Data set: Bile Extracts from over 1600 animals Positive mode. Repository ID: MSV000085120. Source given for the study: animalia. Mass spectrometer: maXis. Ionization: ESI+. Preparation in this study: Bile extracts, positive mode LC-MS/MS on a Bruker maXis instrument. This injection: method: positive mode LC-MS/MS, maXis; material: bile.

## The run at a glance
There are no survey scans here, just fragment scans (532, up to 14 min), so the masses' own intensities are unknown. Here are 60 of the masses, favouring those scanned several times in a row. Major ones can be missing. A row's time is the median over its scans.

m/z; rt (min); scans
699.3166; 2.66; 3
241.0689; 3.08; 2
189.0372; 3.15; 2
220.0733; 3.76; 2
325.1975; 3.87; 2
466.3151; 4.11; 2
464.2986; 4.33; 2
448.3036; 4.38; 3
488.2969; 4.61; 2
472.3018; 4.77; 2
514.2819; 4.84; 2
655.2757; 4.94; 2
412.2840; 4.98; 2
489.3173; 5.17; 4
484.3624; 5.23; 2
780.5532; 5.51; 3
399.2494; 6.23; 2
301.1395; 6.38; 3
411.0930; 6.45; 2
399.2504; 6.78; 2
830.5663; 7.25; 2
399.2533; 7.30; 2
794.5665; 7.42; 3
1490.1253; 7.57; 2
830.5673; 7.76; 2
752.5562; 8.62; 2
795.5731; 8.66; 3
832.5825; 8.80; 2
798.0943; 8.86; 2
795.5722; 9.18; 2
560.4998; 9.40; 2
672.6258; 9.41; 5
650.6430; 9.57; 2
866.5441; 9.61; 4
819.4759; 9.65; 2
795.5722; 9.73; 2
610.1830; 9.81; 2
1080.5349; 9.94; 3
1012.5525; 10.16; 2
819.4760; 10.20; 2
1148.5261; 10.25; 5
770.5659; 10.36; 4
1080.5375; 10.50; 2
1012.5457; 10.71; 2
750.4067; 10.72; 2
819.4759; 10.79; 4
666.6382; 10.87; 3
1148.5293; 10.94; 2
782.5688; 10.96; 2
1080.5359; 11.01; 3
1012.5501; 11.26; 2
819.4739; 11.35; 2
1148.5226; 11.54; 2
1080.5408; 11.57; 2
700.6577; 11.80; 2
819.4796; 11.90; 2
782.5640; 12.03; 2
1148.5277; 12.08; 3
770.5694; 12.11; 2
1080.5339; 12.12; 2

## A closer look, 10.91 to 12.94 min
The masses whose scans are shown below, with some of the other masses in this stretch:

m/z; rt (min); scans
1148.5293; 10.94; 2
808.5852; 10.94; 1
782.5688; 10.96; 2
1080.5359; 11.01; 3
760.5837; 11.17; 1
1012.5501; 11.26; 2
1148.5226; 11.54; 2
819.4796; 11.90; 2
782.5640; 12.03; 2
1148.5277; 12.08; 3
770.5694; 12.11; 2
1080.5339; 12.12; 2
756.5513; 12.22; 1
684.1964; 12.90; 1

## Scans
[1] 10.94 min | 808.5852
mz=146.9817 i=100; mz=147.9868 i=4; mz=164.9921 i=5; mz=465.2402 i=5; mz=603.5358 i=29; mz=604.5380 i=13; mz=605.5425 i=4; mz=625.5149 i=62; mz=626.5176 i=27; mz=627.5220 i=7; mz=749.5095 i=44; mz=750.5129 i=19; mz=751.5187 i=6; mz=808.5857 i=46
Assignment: Ion formula C44H84NNaO8P+; adduct and structure open. Likely class: Glycerophospholipids.
Annotated peaks: m/z 164.9921 C2H7NaO5P+ | m/z 749.5095 C41H75NaO8P+ (loss of C3H9N) | m/z 808.5857 precursor

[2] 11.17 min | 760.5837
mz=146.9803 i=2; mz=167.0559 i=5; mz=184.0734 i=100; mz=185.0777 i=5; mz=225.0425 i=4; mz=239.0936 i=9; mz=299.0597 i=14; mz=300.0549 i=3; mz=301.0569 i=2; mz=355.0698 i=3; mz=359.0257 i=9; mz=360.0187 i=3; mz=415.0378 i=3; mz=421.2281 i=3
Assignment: Likely formula C42H82NO8P ([M+H]+, ion C42H83NO8P+).
Annotated peaks: m/z 184.0734 C5H15NO4P+

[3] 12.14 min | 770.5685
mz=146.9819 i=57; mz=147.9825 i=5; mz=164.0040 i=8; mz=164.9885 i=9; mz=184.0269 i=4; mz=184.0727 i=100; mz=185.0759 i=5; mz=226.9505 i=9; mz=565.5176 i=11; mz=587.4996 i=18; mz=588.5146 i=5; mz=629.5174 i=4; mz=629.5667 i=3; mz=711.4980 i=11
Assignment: Tentative composition C43H81NO8P+.
Annotated peaks: m/z 184.0727 C5H15NO4P+ | m/z 565.5176 C36H69O4+ | m/z 587.4996 C38H67O4+ | m/z 711.4980 C40H72O8P+ (loss of C3H9N)

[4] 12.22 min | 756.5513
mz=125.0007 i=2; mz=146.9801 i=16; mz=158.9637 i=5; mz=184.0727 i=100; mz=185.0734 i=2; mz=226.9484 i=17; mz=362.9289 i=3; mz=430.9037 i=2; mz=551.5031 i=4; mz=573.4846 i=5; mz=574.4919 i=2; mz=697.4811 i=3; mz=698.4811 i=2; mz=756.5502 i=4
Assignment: Likely formula C42H78NO8P ([M+H]+, ion C42H79NO8P+). Likely class: Glycerophospholipids.
Annotated peaks: m/z 184.0727 C5H15NO4P+ | m/z 573.4846 C37H65O4+

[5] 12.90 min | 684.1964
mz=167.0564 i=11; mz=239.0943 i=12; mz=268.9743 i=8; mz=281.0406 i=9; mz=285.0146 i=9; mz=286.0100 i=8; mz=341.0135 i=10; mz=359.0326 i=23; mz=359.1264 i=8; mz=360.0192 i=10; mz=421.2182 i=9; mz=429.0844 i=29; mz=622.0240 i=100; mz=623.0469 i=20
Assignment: Reads as siloxane background ion. A better scan would help confirm this.

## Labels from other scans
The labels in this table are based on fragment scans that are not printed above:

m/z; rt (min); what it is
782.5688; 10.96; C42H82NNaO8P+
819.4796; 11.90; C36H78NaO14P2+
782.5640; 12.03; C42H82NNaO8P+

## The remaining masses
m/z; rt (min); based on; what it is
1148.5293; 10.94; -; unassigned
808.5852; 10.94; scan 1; C44H84NNaO8P+
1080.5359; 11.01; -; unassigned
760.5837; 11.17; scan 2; probably C42H82NO8P [M+H]+
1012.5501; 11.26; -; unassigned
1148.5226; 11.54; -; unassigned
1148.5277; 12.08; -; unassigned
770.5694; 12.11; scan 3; tentatively C43H81NO8P+
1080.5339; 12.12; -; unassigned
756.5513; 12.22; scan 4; probably C42H78NO8P [M+H]+
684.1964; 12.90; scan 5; probably a siloxane background ion